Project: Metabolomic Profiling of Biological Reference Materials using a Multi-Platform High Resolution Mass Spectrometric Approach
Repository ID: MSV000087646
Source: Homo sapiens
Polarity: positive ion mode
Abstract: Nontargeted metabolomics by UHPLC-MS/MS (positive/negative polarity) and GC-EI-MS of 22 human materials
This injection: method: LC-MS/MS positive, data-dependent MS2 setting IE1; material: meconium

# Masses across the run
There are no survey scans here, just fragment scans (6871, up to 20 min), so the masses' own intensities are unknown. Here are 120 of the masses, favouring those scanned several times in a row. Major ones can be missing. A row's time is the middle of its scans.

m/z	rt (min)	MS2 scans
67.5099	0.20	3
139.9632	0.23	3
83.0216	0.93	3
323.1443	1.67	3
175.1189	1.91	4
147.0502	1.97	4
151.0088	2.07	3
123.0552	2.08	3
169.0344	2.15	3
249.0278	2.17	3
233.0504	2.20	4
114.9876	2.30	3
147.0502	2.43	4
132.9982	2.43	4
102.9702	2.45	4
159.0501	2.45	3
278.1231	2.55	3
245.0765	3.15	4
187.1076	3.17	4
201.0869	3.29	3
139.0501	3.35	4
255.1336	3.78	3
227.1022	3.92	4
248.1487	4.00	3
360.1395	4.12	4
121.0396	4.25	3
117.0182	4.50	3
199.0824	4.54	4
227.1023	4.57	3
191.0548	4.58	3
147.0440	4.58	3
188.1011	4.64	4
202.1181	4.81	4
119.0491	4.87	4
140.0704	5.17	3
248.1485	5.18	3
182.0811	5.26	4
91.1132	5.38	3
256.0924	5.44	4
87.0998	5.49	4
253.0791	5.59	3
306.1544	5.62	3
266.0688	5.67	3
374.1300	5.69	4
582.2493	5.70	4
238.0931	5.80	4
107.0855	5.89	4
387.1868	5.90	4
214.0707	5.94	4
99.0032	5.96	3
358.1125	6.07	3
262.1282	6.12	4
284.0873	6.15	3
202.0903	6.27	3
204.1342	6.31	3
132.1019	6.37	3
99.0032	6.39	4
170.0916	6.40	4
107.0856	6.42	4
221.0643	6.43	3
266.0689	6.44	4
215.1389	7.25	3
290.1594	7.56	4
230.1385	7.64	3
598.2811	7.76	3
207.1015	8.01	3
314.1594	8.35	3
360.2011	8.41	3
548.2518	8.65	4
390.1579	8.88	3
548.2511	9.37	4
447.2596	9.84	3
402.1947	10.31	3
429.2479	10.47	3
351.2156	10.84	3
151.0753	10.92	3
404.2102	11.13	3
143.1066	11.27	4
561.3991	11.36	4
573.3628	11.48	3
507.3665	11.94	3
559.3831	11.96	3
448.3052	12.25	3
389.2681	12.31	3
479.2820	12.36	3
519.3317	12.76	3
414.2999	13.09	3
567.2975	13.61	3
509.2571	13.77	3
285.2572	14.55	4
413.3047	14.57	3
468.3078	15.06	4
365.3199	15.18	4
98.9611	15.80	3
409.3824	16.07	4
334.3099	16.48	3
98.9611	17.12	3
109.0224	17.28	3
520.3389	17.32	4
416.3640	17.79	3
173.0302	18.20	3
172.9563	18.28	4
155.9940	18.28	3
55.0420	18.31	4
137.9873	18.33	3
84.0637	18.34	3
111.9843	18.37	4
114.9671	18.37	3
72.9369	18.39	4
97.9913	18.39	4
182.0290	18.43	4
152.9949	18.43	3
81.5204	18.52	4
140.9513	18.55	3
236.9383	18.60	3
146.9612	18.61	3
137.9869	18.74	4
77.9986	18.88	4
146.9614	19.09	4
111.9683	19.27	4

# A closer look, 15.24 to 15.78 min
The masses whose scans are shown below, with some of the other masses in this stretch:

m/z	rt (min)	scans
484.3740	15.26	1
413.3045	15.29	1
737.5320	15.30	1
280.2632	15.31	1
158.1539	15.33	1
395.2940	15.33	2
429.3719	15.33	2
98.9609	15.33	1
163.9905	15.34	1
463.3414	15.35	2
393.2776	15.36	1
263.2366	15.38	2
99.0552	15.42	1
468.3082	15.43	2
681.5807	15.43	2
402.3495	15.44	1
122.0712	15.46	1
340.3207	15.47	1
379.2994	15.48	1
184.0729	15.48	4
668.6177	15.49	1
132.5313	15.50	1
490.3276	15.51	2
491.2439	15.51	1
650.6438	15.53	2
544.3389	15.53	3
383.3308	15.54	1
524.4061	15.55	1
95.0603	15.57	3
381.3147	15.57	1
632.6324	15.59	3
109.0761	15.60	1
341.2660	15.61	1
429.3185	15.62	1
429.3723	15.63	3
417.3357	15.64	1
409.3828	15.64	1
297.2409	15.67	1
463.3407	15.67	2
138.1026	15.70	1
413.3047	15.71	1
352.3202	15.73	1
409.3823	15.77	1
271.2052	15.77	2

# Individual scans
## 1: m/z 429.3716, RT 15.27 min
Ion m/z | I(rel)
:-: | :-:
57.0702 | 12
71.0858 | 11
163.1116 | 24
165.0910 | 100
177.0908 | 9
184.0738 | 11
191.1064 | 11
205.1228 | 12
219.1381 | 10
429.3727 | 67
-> Ion formula C29H49O2+; adduct and structure open. Confidence 0.99.
Structure candidates, most likely first: Cc1c(C)c2c(c(C)c1O)C=CC(C)(CCCC(C)CCCC(C)CCCC(C)C)O2 as [M+H]+ (12%) | Tocopherylquinone, CC1=C(C)C(=O)C(CCC(C)(O)CCCC(C)CCCC(C)CCCC(C)C)=C(C)C1=O as [M+H-H2O]+ (9%) | Cc1c(C)c2c(c(C)c1O)CCC(C)(CCCC(C)CCCC(C)CCCC(C)(C)O)O2 as [M+H-H2O]+ (4%) | 13-hydroxy-alpha-tocopherol, Cc1c(C)c2c(c(C)c1O)CCC(C)(CCCC(C)CCCC(C)CCCC(C)CO)O2 as [M+H-H2O]+ (3%) | not listed (72%)
Assigned peaks: m/z 57.0702 C4H9+ | m/z 71.0858 C5H11+ | m/z 163.1116 C11H15O+ | m/z 165.0910 C10H13O2+ | m/z 177.0908 C11H13O2+ | m/z 191.1064 C12H15O2+ | m/z 205.1228 C13H17O2+ | m/z 219.1381 C14H19O2+ | m/z 429.3727 precursor

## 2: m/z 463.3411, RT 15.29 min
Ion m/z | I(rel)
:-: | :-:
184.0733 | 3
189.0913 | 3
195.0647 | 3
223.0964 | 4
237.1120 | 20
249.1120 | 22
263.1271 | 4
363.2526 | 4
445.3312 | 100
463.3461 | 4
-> Ion formula C28H47O5+; adduct and structure open. Confidence 0.98.
Assigned peaks: m/z 237.1120 C13H17O4+ | m/z 249.1120 C14H17O4+ | m/z 445.3312 C28H45O4+ | m/z 463.3461 precursor

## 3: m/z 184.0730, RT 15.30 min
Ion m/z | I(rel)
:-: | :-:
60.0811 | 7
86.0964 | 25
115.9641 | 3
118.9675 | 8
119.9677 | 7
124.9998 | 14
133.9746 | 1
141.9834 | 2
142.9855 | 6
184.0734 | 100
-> Ion formula C5H15NO4P+; adduct and structure open. Confidence 1.00.
Assigned peaks: m/z 60.0811 C3H10N+ | m/z 86.0964 C5H12N+ | m/z 124.9998 C2H6O4P+ | m/z 184.0734 precursor

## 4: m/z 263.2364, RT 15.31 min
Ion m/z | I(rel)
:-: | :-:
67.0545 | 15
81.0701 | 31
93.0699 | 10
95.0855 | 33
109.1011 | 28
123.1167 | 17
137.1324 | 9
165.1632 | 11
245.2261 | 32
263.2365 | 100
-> Ion formula C18H31O+; adduct and structure open. Confidence 1.00. Class: Fatty Acyls.
Assigned peaks: m/z 67.0545 C5H7+ | m/z 81.0701 C6H9+ | m/z 93.0699 C7H9+ | m/z 95.0855 C7H11+ | m/z 109.1011 C8H13+ | m/z 123.1167 C9H15+ | m/z 137.1324 C10H17+ | m/z 165.1632 C12H21+ | m/z 245.2261 C18H29+ | m/z 263.2365 precursor

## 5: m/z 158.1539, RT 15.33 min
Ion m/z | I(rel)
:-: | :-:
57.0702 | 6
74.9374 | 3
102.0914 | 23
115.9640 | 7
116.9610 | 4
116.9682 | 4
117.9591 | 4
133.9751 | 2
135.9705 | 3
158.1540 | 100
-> Ion C9H20NO+, likely [M+H]+ of C9H19NO; structure open. Confidence 0.87.
Structure candidates for C9H19NO [M+H]+, most likely first: N,N-dibutylformamide, CCCCN(C=O)CCCC (18%) | N-(2-methylpropyl)pentanamide, CCCCC(=O)NCC(C)C (5%) | not listed (77%)
Assigned peaks: m/z 57.0702 C4H9+ | m/z 102.0914 C5H12NO+ | m/z 158.1540 precursor

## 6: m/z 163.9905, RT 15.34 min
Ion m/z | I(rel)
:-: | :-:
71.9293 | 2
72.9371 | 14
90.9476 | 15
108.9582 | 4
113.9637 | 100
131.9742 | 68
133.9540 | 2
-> Likely inorganic or metal-containing ion. Confidence 0.80.

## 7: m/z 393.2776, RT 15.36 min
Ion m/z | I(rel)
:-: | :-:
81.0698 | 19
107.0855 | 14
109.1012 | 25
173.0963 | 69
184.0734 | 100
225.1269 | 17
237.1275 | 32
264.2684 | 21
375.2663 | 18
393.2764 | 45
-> Losses from the precursor: H2O to 375.2663. Formula candidates: C19H41N2O4S+ 0.68. If right, neutral C19H40N2O4S, [M+H]+. Assuming C19H41N2O4S+: fragment formulas: 375.2663 C19H39N2O3S+, 264.2684 C18H34N+, 237.1275 C9H21N2O3S+, 225.1269 C8H21N2O3S+, 173.0963 C12H13O+, 109.1012 C8H13+, 107.0855 C8H11+, 81.0698 C6H9+. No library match.

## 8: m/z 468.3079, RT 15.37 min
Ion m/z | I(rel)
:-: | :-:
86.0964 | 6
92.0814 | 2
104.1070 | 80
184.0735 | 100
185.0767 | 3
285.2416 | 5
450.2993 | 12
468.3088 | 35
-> Lipid: LPC 14:0 (C22H46NO7P, [M+H]+). Branching and the place of the chain on the backbone are not determined.
Assigned peaks: m/z 86.0964 C5H12N+ | m/z 104.1070 C5H14NO+ | m/z 184.0735 C5H15NO4P+ | m/z 285.2416 C17H33O3+ | m/z 450.2993 C22H45NO6P+ | m/z 468.3088 precursor

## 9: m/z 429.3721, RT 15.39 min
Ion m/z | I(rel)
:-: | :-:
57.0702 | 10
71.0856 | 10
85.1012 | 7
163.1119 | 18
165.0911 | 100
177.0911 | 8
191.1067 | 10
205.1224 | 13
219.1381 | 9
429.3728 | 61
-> Ion formula C29H49O2+; adduct and structure open. Confidence 0.99. Class: Prenol lipids.
Assigned peaks: m/z 57.0702 C4H9+ | m/z 71.0856 C5H11+ | m/z 85.1012 C6H13+ | m/z 163.1119 C11H15O+ | m/z 165.0911 C10H13O2+ | m/z 177.0911 C11H13O2+ | m/z 191.1067 C12H15O2+ | m/z 205.1224 C13H17O2+ | m/z 219.1381 C14H19O2+ | m/z 429.3728 precursor

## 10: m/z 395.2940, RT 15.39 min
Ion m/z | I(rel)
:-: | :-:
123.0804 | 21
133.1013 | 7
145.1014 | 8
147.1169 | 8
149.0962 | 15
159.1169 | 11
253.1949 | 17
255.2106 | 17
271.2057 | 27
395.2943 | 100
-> Ion formula C27H39O2+; adduct and structure open. Confidence 1.00. Class: Steroids and steroid derivatives.
Assigned peaks: m/z 123.0804 C8H11O+ | m/z 133.1013 C10H13+ | m/z 145.1014 C11H13+ | m/z 147.1169 C11H15+ | m/z 149.0962 C10H13O+ | m/z 159.1169 C12H15+ | m/z 253.1949 C19H25+ | m/z 255.2106 C19H27+ | m/z 271.2057 C19H27O+ | m/z 395.2943 precursor

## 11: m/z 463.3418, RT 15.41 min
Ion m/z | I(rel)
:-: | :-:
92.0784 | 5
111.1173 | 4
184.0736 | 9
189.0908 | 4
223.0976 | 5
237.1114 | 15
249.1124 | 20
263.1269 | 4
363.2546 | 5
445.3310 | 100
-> Ion formula C28H47O5+; adduct and structure open. Confidence 0.98.
Assigned peaks: m/z 237.1114 C13H17O4+ | m/z 249.1124 C14H17O4+ | m/z 445.3310 C28H45O4+

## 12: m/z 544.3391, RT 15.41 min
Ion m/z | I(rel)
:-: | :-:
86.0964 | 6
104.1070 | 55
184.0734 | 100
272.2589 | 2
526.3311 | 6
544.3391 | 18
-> [M+H]+ of LPC 20:4, C28H50NO7P (rule-based lipid annotation).
Assigned peaks: m/z 86.0964 C5H12N+ | m/z 104.1070 C5H14NO+ | m/z 184.0734 C5H15NO4P+ | m/z 544.3391 precursor

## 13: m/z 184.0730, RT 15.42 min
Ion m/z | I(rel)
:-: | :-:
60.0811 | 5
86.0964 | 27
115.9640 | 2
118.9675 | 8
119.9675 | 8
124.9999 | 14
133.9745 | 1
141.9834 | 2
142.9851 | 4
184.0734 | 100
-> Ion formula C5H15NO4P+; adduct and structure open. Confidence 1.00.
Assigned peaks: m/z 60.0811 C3H10N+ | m/z 86.0964 C5H12N+ | m/z 124.9999 C2H6O4P+ | m/z 184.0734 precursor

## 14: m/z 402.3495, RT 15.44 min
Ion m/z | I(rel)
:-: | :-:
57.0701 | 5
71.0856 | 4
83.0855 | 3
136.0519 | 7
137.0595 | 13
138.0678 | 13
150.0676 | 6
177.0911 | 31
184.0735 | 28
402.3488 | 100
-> Low-mass fragments fit 83.0855 C6H11+, 71.0856 C5H11+, 57.0701 C4H9+. Formula: undetermined. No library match.

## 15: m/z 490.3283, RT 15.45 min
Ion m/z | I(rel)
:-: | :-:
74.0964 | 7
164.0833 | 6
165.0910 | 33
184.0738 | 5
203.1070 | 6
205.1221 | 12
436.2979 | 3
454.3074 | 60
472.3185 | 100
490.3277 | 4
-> Ion C25H49NO6P+; neutral C25H48NO6P, RDBE 3; structure open.
Assigned peaks: m/z 74.0964 C4H12N+ | m/z 165.0910 C10H13O2+ | m/z 184.0738 C5H15NO4P+ | m/z 203.1070 C13H15O2+ | m/z 205.1221 C13H17O2+ | m/z 454.3074 C25H45NO4P+ | m/z 472.3185 C25H47NO5P+ | m/z 490.3277 precursor

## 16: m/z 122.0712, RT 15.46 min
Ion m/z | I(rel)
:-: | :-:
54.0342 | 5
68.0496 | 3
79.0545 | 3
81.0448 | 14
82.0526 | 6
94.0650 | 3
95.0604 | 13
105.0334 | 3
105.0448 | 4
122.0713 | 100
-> Ion formula C6H8N3+; adduct and structure open. Confidence 1.00.
Assigned peaks: m/z 54.0342 C3H4N+ | m/z 68.0496 C4H6N+ | m/z 81.0448 C4H5N2+ | m/z 95.0604 C5H7N2+ | m/z 105.0448 C6H5N2+ | m/z 122.0713 precursor

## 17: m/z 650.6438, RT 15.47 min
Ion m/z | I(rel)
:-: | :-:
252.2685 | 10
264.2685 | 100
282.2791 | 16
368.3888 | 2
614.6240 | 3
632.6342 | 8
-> Lipid: Cer 18:1;O2/24:0 (C42H83NO3, [M+H]+). Double-bond positions are not determined.
Assigned peaks: m/z 252.2685 C17H34N+ | m/z 264.2685 C18H34N+ | m/z 282.2791 C18H36NO+ | m/z 632.6342 C42H82NO2+

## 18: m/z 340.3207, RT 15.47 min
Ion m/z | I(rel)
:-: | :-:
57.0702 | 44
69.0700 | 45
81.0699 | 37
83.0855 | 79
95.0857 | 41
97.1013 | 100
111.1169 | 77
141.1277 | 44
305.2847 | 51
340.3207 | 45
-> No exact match. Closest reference: FA 22:1 amide ([M+H]+ 338.3417), shifted by +1.9793 (+O -CH2). So [M+H]+ of C21H41NO2. The scaffold is a hypothesis.
Assigned peaks: m/z 57.0702 C4H9+ | m/z 69.0700 C5H9+ | m/z 81.0699 C6H9+ | m/z 83.0855 C6H11+ | m/z 95.0857 C7H11+ | m/z 97.1013 C7H13+ | m/z 111.1169 C8H15+ | m/z 305.2847 C21H37O+ | m/z 340.3207 precursor

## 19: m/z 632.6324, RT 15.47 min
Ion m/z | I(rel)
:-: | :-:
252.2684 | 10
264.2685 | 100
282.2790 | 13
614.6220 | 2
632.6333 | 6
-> Fragments are those of a ceramide. Mass fits Cer 18:1;O2/24:0, C42H83NO3, as [M+H-H2O]+.
Assigned peaks: m/z 252.2684 C17H34N+ | m/z 264.2685 C18H34N+ | m/z 282.2790 C18H36NO+ | m/z 632.6333 precursor

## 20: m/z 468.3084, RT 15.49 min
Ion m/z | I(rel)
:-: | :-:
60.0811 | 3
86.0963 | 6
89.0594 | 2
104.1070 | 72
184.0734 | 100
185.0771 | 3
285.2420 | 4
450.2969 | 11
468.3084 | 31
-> Lipid: LPC 14:0 (C22H46NO7P, [M+H]+).
Assigned peaks: m/z 86.0963 C5H12N+ | m/z 104.1070 C5H14NO+ | m/z 184.0734 C5H15NO4P+ | m/z 450.2969 C22H45NO6P+ | m/z 468.3084 precursor

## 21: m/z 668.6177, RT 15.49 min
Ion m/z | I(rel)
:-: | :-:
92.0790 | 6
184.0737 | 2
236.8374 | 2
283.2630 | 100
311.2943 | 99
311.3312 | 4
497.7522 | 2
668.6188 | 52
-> Tentative composition C41H82NO5+. Confidence 0.74.
Assigned peaks: m/z 283.2630 C18H35O2+ | m/z 311.2943 C20H39O2+ | m/z 668.6188 precursor

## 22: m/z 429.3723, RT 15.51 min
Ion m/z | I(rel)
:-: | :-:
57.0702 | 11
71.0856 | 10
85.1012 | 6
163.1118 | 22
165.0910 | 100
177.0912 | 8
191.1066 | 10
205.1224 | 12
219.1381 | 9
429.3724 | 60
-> Ion formula C29H49O2+; adduct and structure open. Confidence 0.99. Class: Prenol lipids.
Assigned peaks: m/z 57.0702 C4H9+ | m/z 71.0856 C5H11+ | m/z 85.1012 C6H13+ | m/z 163.1118 C11H15O+ | m/z 165.0910 C10H13O2+ | m/z 177.0912 C11H13O2+ | m/z 191.1066 C12H15O2+ | m/z 205.1224 C13H17O2+ | m/z 219.1381 C14H19O2+ | m/z 429.3724 precursor

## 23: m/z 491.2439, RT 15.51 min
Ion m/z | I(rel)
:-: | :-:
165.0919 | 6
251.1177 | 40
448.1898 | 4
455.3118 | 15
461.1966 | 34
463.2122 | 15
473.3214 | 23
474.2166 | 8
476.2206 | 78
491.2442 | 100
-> Tentative composition C31H31N4O2+. Confidence 0.84.
Assigned peaks: m/z 165.0919 C10H13O2+ | m/z 251.1177 C16H15N2O+ | m/z 461.1966 C29H25N4O2+ | m/z 463.2122 C29H27N4O2+ | m/z 474.2166 C31H28N3O2+ | m/z 476.2206 C30H28N4O2+• | m/z 491.2442 precursor

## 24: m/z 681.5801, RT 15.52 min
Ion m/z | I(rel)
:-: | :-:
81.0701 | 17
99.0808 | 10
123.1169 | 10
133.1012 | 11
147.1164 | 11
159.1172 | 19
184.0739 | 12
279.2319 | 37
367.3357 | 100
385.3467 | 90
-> Tentative composition C45H77O4+. Confidence 0.51.
Assigned peaks: m/z 81.0701 C6H9+ | m/z 99.0808 C6H11O+ | m/z 123.1169 C9H15+ | m/z 133.1012 C10H13+ | m/z 147.1164 C11H15+ | m/z 159.1172 C12H15+ | m/z 279.2319 C18H31O2+ | m/z 367.3357 C27H43+ | m/z 385.3467 C27H45O+

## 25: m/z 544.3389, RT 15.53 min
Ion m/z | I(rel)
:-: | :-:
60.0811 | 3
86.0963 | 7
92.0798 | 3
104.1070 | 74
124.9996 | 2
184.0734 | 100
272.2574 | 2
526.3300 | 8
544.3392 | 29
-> LPC 20:4, C28H50NO7P, [M+H]+; lysophosphatidylcholine by its class-specific fragments. The chain is known only by its carbons and double bonds.
Assigned peaks: m/z 86.0963 C5H12N+ | m/z 104.1070 C5H14NO+ | m/z 184.0734 C5H15NO4P+ | m/z 526.3300 C28H49NO6P+ | m/z 544.3392 precursor

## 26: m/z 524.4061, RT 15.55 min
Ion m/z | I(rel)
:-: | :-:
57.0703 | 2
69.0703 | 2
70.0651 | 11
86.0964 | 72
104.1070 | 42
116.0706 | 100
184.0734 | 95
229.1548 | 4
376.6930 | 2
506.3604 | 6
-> Ion C27H59NO6P+, likely [M+H]+ of C27H58NO6P; structure open. Confidence 0.76.
Structure candidates for C27H58NO6P [M+H]+, most likely first: Edelfosine, CCCCCCCCCCCCCCCCCCOCC(COP(=O)([O-])OCC[N+](C)(C)C)OC (36%) | not listed (64%)
Assigned peaks: m/z 70.0651 C4H8N+ | m/z 86.0964 C5H12N+ | m/z 104.1070 C5H14NO+ | m/z 116.0706 C5H10NO2+ | m/z 184.0734 C5H15NO4P+

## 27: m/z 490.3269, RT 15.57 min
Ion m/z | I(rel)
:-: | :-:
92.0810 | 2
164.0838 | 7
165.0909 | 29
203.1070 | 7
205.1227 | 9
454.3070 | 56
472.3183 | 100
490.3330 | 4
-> Losses from the precursor: 2 H2O to 454.3070. Formula candidates: C27H44N3O5+ 0.88. If right, neutral C27H43N3O5, [M+H]+. Assuming C27H44N3O5+: peaks explained: 472.3183 C27H42N3O4+, 454.3070 C27H40N3O3+, 205.1227 C13H17O2+, 203.1070 C13H15O2+, 165.0909 C10H13O2+. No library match.

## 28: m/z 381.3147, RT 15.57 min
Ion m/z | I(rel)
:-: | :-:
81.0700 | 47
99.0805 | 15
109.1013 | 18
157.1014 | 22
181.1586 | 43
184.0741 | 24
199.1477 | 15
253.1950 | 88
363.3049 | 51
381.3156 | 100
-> Ion formula C27H41O+; adduct and structure open. Confidence 0.98.
Assigned peaks: m/z 81.0700 C6H9+ | m/z 99.0805 C6H11O+ | m/z 109.1013 C8H13+ | m/z 157.1014 C12H13+ | m/z 181.1586 C12H21O+ | m/z 199.1477 C15H19+ | m/z 253.1950 C19H25+ | m/z 363.3049 C27H39+ | m/z 381.3156 precursor

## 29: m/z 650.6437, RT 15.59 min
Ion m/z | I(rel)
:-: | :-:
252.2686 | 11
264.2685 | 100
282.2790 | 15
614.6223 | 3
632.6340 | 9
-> Level 3: Cer 18:1;O2/24:0 | C42H83NO3 | [M+H]+.
Assigned peaks: m/z 252.2686 C17H34N+ | m/z 264.2685 C18H34N+ | m/z 282.2790 C18H36NO+ | m/z 632.6340 C42H82NO2+

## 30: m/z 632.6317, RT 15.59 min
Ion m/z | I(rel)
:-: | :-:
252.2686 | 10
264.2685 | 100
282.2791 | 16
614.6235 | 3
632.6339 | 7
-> The fragments point to ceramide: Cer 18:1;O2/24:0, C42H83NO3, [M+H-H2O]+.
Assigned peaks: m/z 252.2686 C17H34N+ | m/z 264.2685 C18H34N+ | m/z 282.2791 C18H36NO+ | m/z 632.6339 precursor

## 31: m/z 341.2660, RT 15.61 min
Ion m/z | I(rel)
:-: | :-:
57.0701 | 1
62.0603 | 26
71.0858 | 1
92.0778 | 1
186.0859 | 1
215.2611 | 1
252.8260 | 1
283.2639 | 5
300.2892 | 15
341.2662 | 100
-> Ion formula C18H38NaO4+; adduct and structure open. This ion alone may not settle the call.

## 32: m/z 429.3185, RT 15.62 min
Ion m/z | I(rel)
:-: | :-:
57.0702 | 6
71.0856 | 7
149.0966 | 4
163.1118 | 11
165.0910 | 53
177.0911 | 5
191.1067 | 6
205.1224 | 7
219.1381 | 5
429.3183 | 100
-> Tentatively Laureth-5, CCCCCCCCCCCCOCCOCCOCCOCCOCCO or a related isomer (C22H46O6, [M+Na]+). This ion alone may not settle the call. Confidence 0.53.
Assigned peaks: m/z 57.0702 C4H9+ | m/z 71.0856 C5H11+ | m/z 149.0966 C10H13O+ | m/z 163.1118 C11H15O+ | m/z 165.0910 C10H13O2+ | m/z 429.3183 precursor

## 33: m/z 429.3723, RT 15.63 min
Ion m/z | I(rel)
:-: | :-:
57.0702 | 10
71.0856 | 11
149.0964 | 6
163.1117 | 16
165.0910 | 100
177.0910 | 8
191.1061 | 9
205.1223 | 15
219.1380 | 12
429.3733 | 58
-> Ion formula C29H49O2+; adduct and structure open. Confidence 0.99.
Assigned peaks: m/z 57.0702 C4H9+ | m/z 71.0856 C5H11+ | m/z 149.0964 C10H13O+ | m/z 163.1117 C11H15O+ | m/z 165.0910 C10H13O2+ | m/z 177.0910 C11H13O2+ | m/z 191.1061 C12H15O2+ | m/z 205.1223 C13H17O2+ | m/z 219.1380 C14H19O2+ | m/z 429.3733 precursor

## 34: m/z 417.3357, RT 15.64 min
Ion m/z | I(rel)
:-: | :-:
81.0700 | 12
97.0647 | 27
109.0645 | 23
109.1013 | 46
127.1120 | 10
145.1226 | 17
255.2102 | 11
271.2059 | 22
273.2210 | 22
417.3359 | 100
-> Ion formula C27H45O3+; adduct and structure open. Confidence 1.00. Class: Steroids and steroid derivatives.
Assigned peaks: m/z 81.0700 C6H9+ | m/z 97.0647 C6H9O+ | m/z 109.0645 C7H9O+ | m/z 109.1013 C8H13+ | m/z 127.1120 C8H15O+ | m/z 145.1226 C8H17O2+ | m/z 255.2102 C19H27+ | m/z 271.2059 C19H27O+ | m/z 273.2210 C19H29O+ | m/z 417.3359 precursor

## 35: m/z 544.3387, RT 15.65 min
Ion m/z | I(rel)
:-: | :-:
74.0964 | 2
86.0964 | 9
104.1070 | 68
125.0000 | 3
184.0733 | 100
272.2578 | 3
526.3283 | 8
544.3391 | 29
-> Fragments are those of a lysophosphatidylcholine. Mass fits LPC 20:4, C28H50NO7P, as [M+H]+.
Assigned peaks: m/z 86.0964 C5H12N+ | m/z 104.1070 C5H14NO+ | m/z 184.0733 C5H15NO4P+ | m/z 526.3283 C28H49NO6P+ | m/z 544.3391 precursor

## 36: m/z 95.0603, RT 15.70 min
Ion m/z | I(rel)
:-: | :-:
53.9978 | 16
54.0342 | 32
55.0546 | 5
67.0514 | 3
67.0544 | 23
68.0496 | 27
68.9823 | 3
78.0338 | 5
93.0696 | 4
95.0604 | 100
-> Ion formula C5H7N2+; adduct and structure open. Confidence 1.00.
Assigned peaks: m/z 54.0342 C3H4N+ | m/z 55.0546 C4H7+ | m/z 68.0496 C4H6N+ | m/z 78.0338 C5H4N+ | m/z 95.0604 precursor

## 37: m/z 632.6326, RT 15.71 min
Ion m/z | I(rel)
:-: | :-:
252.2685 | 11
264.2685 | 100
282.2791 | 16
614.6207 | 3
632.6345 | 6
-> Fragments are those of a ceramide. Mass fits Cer 18:1;O2/24:0, C42H83NO3, as [M+H-H2O]+.
Assigned peaks: m/z 252.2685 C17H34N+ | m/z 264.2685 C18H34N+ | m/z 282.2791 C18H36NO+ | m/z 632.6345 precursor

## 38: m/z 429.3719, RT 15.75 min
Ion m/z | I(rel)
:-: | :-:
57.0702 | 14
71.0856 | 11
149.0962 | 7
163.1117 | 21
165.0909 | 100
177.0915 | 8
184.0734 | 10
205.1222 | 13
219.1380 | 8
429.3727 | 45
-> Ion formula C29H49O2+; adduct and structure open. Confidence 0.99. Class: Prenol lipids.
Structure candidates, most likely first: Cc1c(C)c2c(c(C)c1O)C=CC(C)(CCCC(C)CCCC(C)CCCC(C)C)O2 as [M+H]+ (12%) | Tocopherylquinone, CC1=C(C)C(=O)C(CCC(C)(O)CCCC(C)CCCC(C)CCCC(C)C)=C(C)C1=O as [M+H-H2O]+ (9%) | Cc1c(C)c2c(c(C)c1O)CCC(C)(CCCC(C)CCCC(C)CCCC(C)(C)O)O2 as [M+H-H2O]+ (4%) | 13-hydroxy-alpha-tocopherol, Cc1c(C)c2c(c(C)c1O)CCC(C)(CCCC(C)CCCC(C)CCCC(C)CO)O2 as [M+H-H2O]+ (3%) | not listed (72%)
Assigned peaks: m/z 57.0702 C4H9+ | m/z 71.0856 C5H11+ | m/z 149.0962 C10H13O+ | m/z 163.1117 C11H15O+ | m/z 165.0909 C10H13O2+ | m/z 177.0915 C11H13O2+ | m/z 205.1222 C13H17O2+ | m/z 219.1380 C14H19O2+ | m/z 429.3727 precursor

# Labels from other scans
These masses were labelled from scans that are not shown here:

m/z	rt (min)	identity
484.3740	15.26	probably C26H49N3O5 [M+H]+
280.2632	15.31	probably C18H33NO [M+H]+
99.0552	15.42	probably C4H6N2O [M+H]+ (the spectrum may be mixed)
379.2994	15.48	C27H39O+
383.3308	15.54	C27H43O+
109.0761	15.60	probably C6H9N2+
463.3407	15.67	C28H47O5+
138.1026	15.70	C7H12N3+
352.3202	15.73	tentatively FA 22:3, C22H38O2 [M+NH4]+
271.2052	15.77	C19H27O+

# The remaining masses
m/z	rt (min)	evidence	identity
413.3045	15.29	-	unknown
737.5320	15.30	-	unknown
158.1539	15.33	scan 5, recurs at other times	probably C9H19NO [M+H]+ (perhaps background, or a peak's tail)
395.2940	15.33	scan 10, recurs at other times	C27H39O2+ (perhaps background, or a peak's tail)
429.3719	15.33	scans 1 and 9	C29H49O2+
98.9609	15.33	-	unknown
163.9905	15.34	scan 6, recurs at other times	probably an inorganic or metal-containing ion (perhaps background, or a peak's tail)
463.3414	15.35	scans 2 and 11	C28H47O5+
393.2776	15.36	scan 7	unknown
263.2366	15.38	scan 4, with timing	probably [M+H-NH3]+ of the molecule that gives 280.2632 (C18H33NO)
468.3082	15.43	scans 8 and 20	LPC 14:0, C22H46NO7P [M+H]+
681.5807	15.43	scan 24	tentatively C45H77O4+
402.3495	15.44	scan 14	unknown
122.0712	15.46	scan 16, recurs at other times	C6H8N3+ (perhaps background, or a peak's tail)
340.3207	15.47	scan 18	probably C21H41NO2 [M+H]+
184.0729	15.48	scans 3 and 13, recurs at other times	C5H15NO4P+ (perhaps background, or a peak's tail)
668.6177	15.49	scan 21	tentatively C41H82NO5+
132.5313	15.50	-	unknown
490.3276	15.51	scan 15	C25H49NO6P+
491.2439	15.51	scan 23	tentatively C31H31N4O2+
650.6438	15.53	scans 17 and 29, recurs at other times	Cer 18:1;O2/24:0, C42H83NO3 [M+H]+ (perhaps background, or a peak's tail)
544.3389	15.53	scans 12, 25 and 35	LPC 20:4, C28H50NO7P [M+H]+
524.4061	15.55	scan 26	probably C27H58NO6P [M+H]+
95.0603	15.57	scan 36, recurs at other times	C5H7N2+ (perhaps background, or a peak's tail)
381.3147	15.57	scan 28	C27H41O+
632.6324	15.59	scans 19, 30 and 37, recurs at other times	Cer 18:1;O2/24:0, C42H83NO3 [M+H-H2O]+ (perhaps background, or a peak's tail)
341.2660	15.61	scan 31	probably C18H38NaO4+
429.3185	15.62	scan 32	tentatively Laureth-5 or an isomer, C22H46O6 [M+Na]+, usually a lab contaminant
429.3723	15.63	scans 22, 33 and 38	C29H49O2+
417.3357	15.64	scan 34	C27H45O3+
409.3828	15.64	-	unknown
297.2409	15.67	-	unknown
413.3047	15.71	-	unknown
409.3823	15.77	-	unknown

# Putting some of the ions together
- At 15.31 min, 2 masses probably come from one molecule, C18H33NO: 280.2632 [M+H]+ and 263.2366 [M+H-NH3]+.